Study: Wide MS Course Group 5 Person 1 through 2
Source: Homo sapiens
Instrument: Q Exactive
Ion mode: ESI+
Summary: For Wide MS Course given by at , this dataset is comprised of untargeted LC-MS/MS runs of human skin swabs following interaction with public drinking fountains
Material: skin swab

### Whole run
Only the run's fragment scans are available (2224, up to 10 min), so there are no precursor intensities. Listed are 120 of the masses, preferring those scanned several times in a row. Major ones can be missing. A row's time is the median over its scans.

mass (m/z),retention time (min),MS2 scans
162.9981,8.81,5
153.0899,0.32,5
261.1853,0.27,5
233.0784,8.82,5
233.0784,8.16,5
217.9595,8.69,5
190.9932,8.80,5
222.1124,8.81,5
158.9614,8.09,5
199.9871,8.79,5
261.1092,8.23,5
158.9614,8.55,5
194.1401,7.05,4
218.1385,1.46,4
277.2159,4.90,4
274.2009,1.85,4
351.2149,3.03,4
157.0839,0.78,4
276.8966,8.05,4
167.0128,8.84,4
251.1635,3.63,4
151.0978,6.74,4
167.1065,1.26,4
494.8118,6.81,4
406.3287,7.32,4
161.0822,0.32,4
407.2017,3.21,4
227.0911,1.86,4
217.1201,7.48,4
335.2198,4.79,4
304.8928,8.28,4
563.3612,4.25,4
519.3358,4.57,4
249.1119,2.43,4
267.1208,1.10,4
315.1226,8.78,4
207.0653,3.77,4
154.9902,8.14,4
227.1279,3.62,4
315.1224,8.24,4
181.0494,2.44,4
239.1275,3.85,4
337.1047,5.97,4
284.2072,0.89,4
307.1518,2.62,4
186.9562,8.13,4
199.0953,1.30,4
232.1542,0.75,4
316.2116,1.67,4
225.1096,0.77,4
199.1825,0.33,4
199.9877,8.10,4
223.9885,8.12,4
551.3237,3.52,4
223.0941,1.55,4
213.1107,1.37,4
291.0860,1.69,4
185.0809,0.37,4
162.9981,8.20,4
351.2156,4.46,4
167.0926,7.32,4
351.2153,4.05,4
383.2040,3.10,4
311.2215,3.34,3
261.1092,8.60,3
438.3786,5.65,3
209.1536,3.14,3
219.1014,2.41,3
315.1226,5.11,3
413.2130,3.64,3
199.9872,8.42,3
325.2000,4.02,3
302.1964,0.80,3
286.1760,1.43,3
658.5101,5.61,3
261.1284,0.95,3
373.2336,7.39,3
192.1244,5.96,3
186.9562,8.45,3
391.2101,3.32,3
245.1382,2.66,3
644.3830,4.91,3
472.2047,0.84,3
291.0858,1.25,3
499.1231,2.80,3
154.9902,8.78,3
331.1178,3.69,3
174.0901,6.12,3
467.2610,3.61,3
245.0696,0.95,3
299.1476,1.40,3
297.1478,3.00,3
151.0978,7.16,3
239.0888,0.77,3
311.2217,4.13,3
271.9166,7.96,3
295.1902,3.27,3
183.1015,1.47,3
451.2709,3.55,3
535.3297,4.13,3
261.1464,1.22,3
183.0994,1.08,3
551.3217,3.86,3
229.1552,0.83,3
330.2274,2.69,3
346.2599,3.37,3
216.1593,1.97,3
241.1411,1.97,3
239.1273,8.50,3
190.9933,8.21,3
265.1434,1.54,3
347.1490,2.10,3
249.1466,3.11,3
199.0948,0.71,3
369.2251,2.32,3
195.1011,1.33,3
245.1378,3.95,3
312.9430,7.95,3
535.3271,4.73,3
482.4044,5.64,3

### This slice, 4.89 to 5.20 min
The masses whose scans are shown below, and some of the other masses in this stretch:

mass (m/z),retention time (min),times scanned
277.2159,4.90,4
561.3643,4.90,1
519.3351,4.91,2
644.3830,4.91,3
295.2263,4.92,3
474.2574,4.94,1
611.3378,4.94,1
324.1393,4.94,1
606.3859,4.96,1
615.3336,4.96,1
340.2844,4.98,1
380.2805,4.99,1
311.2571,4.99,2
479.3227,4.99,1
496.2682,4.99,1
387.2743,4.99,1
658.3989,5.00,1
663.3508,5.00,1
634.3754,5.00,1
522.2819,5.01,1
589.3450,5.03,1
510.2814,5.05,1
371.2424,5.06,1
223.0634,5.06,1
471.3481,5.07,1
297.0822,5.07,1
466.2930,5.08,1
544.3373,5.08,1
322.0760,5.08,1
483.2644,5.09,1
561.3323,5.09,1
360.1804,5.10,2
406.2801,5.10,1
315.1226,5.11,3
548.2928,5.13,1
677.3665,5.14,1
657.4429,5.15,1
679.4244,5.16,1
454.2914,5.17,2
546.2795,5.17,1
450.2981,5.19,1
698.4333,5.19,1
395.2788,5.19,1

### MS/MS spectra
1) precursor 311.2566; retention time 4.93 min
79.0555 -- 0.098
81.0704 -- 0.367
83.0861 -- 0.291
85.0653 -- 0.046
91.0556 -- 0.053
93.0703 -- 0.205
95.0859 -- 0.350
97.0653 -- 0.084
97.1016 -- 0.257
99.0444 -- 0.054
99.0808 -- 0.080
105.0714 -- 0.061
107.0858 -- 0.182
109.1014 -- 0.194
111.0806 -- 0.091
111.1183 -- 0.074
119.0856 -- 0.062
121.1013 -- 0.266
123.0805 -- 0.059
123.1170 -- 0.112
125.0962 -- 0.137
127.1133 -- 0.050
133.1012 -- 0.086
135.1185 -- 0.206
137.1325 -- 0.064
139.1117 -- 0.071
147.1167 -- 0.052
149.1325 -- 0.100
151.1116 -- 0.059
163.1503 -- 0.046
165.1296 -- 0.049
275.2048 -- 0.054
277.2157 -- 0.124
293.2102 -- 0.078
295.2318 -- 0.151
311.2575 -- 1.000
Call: The ion is C19H35O3+. (p = 1.00).
Peak formulas, by exact mass:
311.2575 C19H35O3+ precursor
277.2157 C18H29O2+
151.1116 C10H15O+
149.1325 C11H17+
147.1167 C11H15+
139.1117 C9H15O+
137.1325 C10H17+
133.1012 C10H13+
123.1170 C9H15+
119.0856 C9H11+
111.0806 C7H11O+
109.1014 C8H13+
107.0858 C8H11+
99.0808 C6H11O+
99.0444 C5H7O2+
97.1016 C7H13+
97.0653 C6H9O+
95.0859 C7H11+
93.0703 C7H9+
85.0653 C5H9O+
83.0861 C6H11+
81.0704 C6H9+

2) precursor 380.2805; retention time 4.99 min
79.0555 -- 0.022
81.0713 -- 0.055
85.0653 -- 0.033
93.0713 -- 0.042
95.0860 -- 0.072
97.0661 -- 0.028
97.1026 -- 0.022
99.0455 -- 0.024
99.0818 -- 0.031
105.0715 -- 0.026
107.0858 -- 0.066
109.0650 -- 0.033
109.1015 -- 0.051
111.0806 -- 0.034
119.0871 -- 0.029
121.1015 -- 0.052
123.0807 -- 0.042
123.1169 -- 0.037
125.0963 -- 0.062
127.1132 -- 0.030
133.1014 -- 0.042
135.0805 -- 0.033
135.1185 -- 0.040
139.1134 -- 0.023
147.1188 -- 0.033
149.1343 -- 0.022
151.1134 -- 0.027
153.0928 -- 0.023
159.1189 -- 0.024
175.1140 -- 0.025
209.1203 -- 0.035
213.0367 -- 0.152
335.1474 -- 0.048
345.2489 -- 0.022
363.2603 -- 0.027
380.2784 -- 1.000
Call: Ion formula probably C22H38NO4+.

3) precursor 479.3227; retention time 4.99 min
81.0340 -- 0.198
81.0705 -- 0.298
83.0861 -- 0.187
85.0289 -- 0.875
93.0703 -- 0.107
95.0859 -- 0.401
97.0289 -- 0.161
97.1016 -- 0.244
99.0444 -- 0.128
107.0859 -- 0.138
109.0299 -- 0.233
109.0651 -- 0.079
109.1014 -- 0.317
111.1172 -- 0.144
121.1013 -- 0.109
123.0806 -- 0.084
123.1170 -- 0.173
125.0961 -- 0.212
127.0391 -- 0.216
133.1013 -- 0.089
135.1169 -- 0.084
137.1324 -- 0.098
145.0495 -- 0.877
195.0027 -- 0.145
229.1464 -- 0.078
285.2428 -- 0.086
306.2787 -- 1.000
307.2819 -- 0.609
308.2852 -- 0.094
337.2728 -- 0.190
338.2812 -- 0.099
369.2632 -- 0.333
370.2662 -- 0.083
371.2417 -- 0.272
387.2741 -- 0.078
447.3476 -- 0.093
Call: By mass alone: 137.1324 C10H17+, 135.1169 C10H15+, 133.1013 C10H13+, 127.0391 C6H7O3+, 123.1170 C9H15+, 111.1172 C8H15+, 109.1014 C8H13+, 109.0651 C7H9O+, 107.0859 C8H11+, 99.0444 C5H7O2+, 97.1016 C7H13+, 97.0289 C5H5O2+, 95.0859 C7H11+, 93.0703 C7H9+, 85.0289 C4H5O2+, 83.0861 C6H11+, 81.0705 C6H9+, 81.0340 C5H5O+.

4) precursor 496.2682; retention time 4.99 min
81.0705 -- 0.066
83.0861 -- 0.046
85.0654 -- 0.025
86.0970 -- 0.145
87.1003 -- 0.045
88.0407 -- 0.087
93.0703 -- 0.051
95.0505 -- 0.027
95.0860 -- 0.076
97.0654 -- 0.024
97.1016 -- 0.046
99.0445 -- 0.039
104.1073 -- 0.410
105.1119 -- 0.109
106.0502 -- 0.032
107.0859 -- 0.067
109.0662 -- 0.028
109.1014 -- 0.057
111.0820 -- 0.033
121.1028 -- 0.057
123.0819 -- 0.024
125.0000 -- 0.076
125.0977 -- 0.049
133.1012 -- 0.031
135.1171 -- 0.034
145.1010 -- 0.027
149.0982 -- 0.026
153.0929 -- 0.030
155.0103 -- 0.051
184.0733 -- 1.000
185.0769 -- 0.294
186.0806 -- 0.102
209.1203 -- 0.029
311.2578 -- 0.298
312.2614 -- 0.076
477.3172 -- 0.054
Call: A weak lead: LPS 16:1, C22H42NO9P, [M+H]+. (p = 0.54).
Peak formulas, by exact mass:
311.2578 C19H35O3+
184.0733 C5H15NO4P+
155.0103 C3H8O5P+
125.0000 C2H6O4P+
109.1014 C8H13+
107.0859 C8H11+
104.1073 C5H14NO+
97.1016 C7H13+
95.0860 C7H11+
93.0703 C7H9+
86.0970 C5H12N+
83.0861 C6H11+
81.0705 C6H9+

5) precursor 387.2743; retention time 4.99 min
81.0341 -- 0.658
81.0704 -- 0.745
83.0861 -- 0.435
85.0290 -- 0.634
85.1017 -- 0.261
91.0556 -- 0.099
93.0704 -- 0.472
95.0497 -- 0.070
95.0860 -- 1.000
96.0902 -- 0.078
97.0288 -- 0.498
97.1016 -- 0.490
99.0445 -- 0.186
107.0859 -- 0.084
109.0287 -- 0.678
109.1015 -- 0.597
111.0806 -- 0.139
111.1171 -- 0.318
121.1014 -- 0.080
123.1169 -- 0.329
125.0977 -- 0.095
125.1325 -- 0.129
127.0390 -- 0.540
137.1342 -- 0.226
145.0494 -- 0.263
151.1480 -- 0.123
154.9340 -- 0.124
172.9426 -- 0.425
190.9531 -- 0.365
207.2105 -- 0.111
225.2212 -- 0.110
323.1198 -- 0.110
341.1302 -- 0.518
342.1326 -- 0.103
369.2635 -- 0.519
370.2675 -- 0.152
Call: The ion is C21H39O6+. (p = 0.97).
Peak formulas, by exact mass:
369.2635 C21H37O5+
225.2212 C15H29O+
207.2105 C15H27+
151.1480 C11H19+
145.0494 C6H9O4+
127.0390 C6H7O3+
125.1325 C9H17+
123.1169 C9H15+
111.1171 C8H15+
111.0806 C7H11O+
109.1015 C8H13+
109.0287 C6H5O2+
107.0859 C8H11+
99.0445 C5H7O2+
97.1016 C7H13+
97.0288 C5H5O2+
95.0860 C7H11+
95.0497 C6H7O+
93.0704 C7H9+
85.1017 C6H13+
85.0290 C4H5O2+
83.0861 C6H11+
81.0704 C6H9+
81.0341 C5H5O+

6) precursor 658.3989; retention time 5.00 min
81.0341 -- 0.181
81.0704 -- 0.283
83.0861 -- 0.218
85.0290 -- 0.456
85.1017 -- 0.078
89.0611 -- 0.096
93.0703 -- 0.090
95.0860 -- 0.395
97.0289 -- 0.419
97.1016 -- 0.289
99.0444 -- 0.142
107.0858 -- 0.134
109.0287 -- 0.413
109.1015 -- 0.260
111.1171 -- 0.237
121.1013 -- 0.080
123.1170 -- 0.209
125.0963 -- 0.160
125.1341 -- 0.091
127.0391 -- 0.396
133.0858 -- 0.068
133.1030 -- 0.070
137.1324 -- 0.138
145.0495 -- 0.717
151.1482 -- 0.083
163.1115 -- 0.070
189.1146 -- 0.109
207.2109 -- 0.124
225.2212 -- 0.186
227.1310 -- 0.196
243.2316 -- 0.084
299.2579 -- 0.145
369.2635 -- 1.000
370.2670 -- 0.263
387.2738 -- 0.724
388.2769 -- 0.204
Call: Ion formula probably C30H60NO14+. (p = 0.56).
Peak formulas, by exact mass:
387.2738 C21H39O6+
299.2579 C18H35O3+
243.2316 C15H31O2+
227.1310 C15H17NO+•
225.2212 C15H29O+
207.2109 C15H27+
189.1146 C12H15NO+•
163.1115 C11H15O+
151.1482 C11H19+
145.0495 C6H9O4+
137.1324 C10H17+
133.0858 C6H13O3+
127.0391 C6H7O3+
123.1170 C9H15+
111.1171 C8H15+
109.1015 C8H13+
109.0287 C6H5O2+
107.0858 C8H11+
99.0444 C5H7O2+
97.1016 C7H13+
97.0289 C5H5O2+
95.0860 C7H11+
93.0703 C7H9+
85.1017 C6H13+
85.0290 C4H5O2+
83.0861 C6H11+
81.0704 C6H9+
81.0341 C5H5O+

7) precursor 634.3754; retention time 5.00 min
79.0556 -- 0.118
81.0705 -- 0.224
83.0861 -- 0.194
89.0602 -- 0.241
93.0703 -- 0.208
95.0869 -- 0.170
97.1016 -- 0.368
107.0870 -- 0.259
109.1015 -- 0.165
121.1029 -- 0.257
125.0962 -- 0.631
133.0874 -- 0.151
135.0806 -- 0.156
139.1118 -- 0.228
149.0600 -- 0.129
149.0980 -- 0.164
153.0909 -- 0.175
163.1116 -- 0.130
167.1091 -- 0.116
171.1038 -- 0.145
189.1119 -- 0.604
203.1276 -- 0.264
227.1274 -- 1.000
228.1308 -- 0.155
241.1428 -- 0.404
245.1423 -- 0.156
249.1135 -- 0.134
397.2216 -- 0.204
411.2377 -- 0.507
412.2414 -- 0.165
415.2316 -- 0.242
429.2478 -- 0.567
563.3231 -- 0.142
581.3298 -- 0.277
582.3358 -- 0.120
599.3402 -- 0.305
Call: Ion formula probably C31H56NO12+.
Peak formulas, by exact mass:
581.3298 C31H49O10+
563.3231 C31H47O9+
429.2478 C22H37O8+
415.2316 C21H35O8+
411.2377 C22H35O7+
397.2216 C21H33O7+
249.1135 C14H17O4+
245.1423 C15H19NO2+•
241.1428 C13H21O4+
227.1274 C12H19O4+
203.1276 C10H19O4+
189.1119 C9H17O4+
171.1038 C12H13N+•
163.1116 C11H15O+
153.0909 C9H13O2+
149.0600 C9H9O2+
139.1118 C9H15O+
109.1015 C8H13+
97.1016 C7H13+
93.0703 C7H9+
89.0602 C4H9O2+
83.0861 C6H11+
81.0705 C6H9+

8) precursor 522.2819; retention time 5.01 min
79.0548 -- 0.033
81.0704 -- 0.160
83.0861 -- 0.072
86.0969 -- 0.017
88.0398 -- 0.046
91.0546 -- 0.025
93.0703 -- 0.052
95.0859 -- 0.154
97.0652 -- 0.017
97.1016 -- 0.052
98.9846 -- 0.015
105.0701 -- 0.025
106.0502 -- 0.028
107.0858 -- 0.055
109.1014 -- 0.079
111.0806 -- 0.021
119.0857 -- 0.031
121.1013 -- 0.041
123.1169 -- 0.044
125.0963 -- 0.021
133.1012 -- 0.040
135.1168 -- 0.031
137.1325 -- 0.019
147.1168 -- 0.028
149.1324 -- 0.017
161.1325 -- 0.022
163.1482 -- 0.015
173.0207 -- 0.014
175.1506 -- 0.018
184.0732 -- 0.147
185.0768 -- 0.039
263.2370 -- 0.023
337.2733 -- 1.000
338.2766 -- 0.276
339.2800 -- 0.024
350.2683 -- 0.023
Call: Probably LPS 18:2, C24H44NO9P, as [M+H]+. (p = 0.82).
Peak formulas, by exact mass:
337.2733 C21H37O3+
184.0732 C5H15NO4P+
123.1169 C9H15+
109.1014 C8H13+
107.0858 C8H11+
97.1016 C7H13+
95.0859 C7H11+
93.0703 C7H9+
88.0398 C3H6NO2+
83.0861 C6H11+
81.0704 C6H9+

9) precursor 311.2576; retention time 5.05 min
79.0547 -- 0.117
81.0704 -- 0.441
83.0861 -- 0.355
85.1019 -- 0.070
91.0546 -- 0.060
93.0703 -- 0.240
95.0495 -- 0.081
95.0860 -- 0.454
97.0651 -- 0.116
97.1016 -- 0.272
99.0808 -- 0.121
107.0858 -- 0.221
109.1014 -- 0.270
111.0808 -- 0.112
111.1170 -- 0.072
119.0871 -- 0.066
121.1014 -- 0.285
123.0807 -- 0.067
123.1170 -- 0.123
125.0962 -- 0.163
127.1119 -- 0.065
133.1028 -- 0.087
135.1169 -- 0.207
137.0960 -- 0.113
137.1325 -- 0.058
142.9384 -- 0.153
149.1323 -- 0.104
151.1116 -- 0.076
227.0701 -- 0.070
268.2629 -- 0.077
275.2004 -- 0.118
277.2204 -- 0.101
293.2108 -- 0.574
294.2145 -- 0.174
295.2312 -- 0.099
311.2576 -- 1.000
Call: Ion formula probably C19H35O3+. A better scan would help confirm this. (p = 0.89).
Peak formulas, by exact mass:
311.2576 C19H35O3+ precursor
151.1116 C10H15O+
149.1323 C11H17+
137.1325 C10H17+
137.0960 C9H13O+
135.1169 C10H15+
127.1119 C8H15O+
123.1170 C9H15+
111.1170 C8H15+
111.0808 C7H11O+
109.1014 C8H13+
107.0858 C8H11+
99.0808 C6H11O+
97.1016 C7H13+
97.0651 C6H9O+
95.0860 C7H11+
95.0495 C6H7O+
93.0703 C7H9+
91.0546 C7H7+
85.1019 C6H13+
83.0861 C6H11+
81.0704 C6H9+
79.0547 C6H7+

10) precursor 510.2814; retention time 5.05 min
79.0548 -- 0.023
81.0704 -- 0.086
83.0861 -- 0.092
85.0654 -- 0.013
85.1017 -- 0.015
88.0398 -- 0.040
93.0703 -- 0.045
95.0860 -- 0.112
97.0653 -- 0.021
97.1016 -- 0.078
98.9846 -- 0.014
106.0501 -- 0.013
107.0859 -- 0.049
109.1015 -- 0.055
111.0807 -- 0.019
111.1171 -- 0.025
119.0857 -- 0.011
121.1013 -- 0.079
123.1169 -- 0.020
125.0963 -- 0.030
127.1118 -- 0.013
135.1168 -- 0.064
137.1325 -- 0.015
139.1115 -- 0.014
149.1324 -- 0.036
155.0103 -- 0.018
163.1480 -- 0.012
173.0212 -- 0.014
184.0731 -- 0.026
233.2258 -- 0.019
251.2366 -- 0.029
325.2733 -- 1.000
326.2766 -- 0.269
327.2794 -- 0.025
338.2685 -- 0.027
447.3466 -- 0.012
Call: The ion is C23H45NO9P+. (p = 0.94). Likely class: Glycerophospholipids.
Peak formulas, by exact mass:
325.2733 C20H37O3+
135.1168 C10H15+
109.1015 C8H13+
107.0859 C8H11+
97.1016 C7H13+
95.0860 C7H11+
93.0703 C7H9+
83.0861 C6H11+
81.0704 C6H9+

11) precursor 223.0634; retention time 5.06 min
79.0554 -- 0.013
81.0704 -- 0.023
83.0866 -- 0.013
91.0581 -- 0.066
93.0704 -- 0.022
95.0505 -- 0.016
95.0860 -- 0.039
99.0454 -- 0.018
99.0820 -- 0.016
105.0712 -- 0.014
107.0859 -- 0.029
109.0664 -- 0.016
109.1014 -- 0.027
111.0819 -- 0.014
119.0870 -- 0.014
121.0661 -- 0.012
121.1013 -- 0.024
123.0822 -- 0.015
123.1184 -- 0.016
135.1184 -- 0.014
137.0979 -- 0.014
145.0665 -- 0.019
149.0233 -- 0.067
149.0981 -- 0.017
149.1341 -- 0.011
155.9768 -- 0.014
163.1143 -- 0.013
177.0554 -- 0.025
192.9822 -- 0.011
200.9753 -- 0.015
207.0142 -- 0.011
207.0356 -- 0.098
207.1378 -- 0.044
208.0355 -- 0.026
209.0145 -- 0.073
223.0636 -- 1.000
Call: By mass alone: 107.0859 C8H11+, 95.0860 C7H11+, 93.0704 C7H9+, 81.0704 C6H9+.

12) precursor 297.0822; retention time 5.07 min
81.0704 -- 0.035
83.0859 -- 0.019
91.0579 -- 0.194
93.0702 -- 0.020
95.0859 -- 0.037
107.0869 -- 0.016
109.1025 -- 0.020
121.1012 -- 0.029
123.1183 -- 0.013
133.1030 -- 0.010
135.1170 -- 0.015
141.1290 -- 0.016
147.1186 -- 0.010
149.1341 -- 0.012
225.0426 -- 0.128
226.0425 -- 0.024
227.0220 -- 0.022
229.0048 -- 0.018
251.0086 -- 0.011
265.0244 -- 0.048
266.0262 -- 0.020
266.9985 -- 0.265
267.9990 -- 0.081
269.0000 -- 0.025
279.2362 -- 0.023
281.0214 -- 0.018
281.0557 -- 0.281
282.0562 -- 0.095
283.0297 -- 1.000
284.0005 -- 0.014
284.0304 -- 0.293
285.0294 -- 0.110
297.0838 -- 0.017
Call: Likely iron adduct ion: FeC10H25O4S+. (p = 0.68)

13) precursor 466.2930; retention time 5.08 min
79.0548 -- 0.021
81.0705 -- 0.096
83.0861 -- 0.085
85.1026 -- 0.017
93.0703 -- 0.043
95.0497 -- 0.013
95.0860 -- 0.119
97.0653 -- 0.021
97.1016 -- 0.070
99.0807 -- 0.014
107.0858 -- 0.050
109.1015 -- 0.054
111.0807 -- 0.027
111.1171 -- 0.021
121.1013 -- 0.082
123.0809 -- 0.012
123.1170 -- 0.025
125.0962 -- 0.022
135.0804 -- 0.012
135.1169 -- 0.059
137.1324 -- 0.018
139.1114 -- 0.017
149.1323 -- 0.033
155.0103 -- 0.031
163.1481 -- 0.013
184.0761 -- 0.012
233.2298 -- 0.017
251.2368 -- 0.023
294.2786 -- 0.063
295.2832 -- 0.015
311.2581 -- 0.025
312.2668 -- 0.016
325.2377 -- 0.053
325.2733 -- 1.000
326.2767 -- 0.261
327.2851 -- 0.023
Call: Level 3: LPE 17:1 | C22H44NO7P | [M+H]+.
Peak formulas, by exact mass:
325.2733 C20H37O3+
325.2377 C19H33O4+
294.2786 C19H36NO+
135.1169 C10H15+
109.1015 C8H13+
107.0858 C8H11+
97.1016 C7H13+
95.0860 C7H11+
93.0703 C7H9+
83.0861 C6H11+
81.0705 C6H9+

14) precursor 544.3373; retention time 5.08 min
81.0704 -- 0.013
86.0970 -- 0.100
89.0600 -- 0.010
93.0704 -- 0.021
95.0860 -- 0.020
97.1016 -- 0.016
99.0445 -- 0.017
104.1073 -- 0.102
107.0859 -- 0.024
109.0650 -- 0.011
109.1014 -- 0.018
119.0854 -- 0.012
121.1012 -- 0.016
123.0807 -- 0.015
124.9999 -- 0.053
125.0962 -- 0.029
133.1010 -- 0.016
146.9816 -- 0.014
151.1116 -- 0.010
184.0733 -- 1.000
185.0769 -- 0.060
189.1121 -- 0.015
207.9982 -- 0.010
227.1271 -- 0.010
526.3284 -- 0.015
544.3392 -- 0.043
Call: Level 3: LPC 20:4 | C28H50NO7P | [M+H]+. Double-bond position and branching are not determined.
Peak formulas, by exact mass:
544.3392 C28H51NO7P+ precursor
184.0733 C5H15NO4P+
124.9999 C2H6O4P+
104.1073 C5H14NO+
86.0970 C5H12N+

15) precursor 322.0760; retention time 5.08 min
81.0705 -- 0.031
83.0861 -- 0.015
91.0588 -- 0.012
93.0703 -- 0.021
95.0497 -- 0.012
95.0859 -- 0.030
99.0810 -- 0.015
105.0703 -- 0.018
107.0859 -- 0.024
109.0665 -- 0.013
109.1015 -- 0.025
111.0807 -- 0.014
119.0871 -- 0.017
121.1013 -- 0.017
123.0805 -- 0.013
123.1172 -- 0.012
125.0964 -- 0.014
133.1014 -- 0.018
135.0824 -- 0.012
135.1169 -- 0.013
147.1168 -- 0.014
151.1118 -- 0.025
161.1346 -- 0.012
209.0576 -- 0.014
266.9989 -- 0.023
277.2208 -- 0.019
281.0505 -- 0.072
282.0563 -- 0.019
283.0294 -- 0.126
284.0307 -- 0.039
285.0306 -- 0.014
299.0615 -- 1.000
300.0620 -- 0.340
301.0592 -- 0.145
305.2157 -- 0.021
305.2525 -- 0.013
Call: Likely siloxane background ion. (p = 0.95)

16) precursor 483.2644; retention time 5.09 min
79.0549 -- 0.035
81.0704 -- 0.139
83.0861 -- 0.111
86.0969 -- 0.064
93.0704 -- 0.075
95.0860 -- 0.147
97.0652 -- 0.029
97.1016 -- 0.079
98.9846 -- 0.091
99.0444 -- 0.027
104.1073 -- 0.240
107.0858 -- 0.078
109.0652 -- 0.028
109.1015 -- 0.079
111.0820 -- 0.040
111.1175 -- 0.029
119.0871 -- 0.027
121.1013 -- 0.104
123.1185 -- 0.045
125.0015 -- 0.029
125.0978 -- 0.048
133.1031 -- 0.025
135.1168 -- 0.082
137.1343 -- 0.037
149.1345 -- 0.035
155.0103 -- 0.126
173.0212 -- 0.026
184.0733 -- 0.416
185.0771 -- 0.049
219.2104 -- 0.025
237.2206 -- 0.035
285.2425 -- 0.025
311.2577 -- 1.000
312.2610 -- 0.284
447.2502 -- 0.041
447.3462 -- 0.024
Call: By mass alone: 135.1168 C10H15+, 109.1015 C8H13+, 107.0858 C8H11+, 104.1073 C5H14NO+, 97.1016 C7H13+, 95.0860 C7H11+, 93.0704 C7H9+, 86.0969 C5H12N+, 83.0861 C6H11+, 81.0704 C6H9+. Often a marker: 104.1073 (choline); isomers are possible.

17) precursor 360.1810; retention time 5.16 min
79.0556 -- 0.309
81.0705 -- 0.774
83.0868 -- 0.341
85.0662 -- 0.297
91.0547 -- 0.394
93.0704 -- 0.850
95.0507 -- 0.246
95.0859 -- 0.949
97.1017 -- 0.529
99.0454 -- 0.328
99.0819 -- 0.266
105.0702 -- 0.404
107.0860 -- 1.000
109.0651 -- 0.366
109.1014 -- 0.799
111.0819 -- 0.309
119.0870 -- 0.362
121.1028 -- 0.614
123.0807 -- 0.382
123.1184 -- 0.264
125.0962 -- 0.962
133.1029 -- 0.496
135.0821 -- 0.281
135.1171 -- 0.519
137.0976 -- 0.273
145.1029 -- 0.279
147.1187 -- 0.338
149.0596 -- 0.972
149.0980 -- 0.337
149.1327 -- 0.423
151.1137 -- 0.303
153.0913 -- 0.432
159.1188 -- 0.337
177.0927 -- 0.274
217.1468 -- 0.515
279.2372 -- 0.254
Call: Ion formula probably C20H26NO5+. (p = 0.77).
Peak formulas, by exact mass:
217.1468 C14H19NO+•
153.0913 C9H13O2+
149.1327 C11H17+
149.0596 C9H9O2+
135.1171 C10H15+
109.1014 C8H13+
109.0651 C7H9O+
107.0860 C8H11+
105.0702 C8H9+
97.1017 C7H13+
95.0859 C7H11+
93.0704 C7H9+
91.0547 C7H7+
81.0705 C6H9+

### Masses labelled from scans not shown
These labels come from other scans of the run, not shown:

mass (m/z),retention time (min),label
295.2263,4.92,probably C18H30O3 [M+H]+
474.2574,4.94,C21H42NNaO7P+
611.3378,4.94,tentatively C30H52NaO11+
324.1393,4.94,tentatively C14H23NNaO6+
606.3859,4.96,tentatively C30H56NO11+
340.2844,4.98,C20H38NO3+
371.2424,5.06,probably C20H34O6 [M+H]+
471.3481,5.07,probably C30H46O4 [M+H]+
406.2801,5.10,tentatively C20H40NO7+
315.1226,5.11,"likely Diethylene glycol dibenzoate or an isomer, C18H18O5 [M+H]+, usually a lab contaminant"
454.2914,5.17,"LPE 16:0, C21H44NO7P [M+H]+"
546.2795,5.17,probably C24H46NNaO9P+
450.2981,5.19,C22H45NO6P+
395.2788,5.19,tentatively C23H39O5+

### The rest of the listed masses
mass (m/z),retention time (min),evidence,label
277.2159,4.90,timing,probably [M+H-H2O]+ of the molecule that gives 295.2263 (C18H30O3)
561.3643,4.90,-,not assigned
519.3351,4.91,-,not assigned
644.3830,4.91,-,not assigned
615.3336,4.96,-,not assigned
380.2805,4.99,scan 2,tentatively C22H38NO4+
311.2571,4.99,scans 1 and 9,C19H35O3+
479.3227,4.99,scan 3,not assigned
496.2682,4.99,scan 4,"tentatively LPS 16:1, C22H42NO9P [M+H]+"
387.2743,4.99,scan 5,C21H39O6+
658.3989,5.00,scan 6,tentatively C30H60NO14+
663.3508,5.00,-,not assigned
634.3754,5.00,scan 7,tentatively C31H56NO12+
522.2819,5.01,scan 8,"likely LPS 18:2, C24H44NO9P [M+H]+"
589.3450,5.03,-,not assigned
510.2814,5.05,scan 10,C23H45NO9P+
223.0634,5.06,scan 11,not assigned
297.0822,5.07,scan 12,probably an iron adduct ion
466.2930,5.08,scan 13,"LPE 17:1, C22H44NO7P [M+H]+"
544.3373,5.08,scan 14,"LPC 20:4, C28H50NO7P [M+H]+"
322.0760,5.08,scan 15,probably a siloxane background ion
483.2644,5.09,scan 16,not assigned
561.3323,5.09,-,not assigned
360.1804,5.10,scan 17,tentatively C20H26NO5+
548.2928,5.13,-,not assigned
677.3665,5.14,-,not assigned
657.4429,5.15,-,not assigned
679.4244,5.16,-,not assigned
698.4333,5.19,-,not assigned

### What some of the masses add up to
- At 4.92 min, 2 masses probably come from one molecule, C18H30O3: 295.2263 [M+H]+ and 277.2159 [M+H-H2O]+.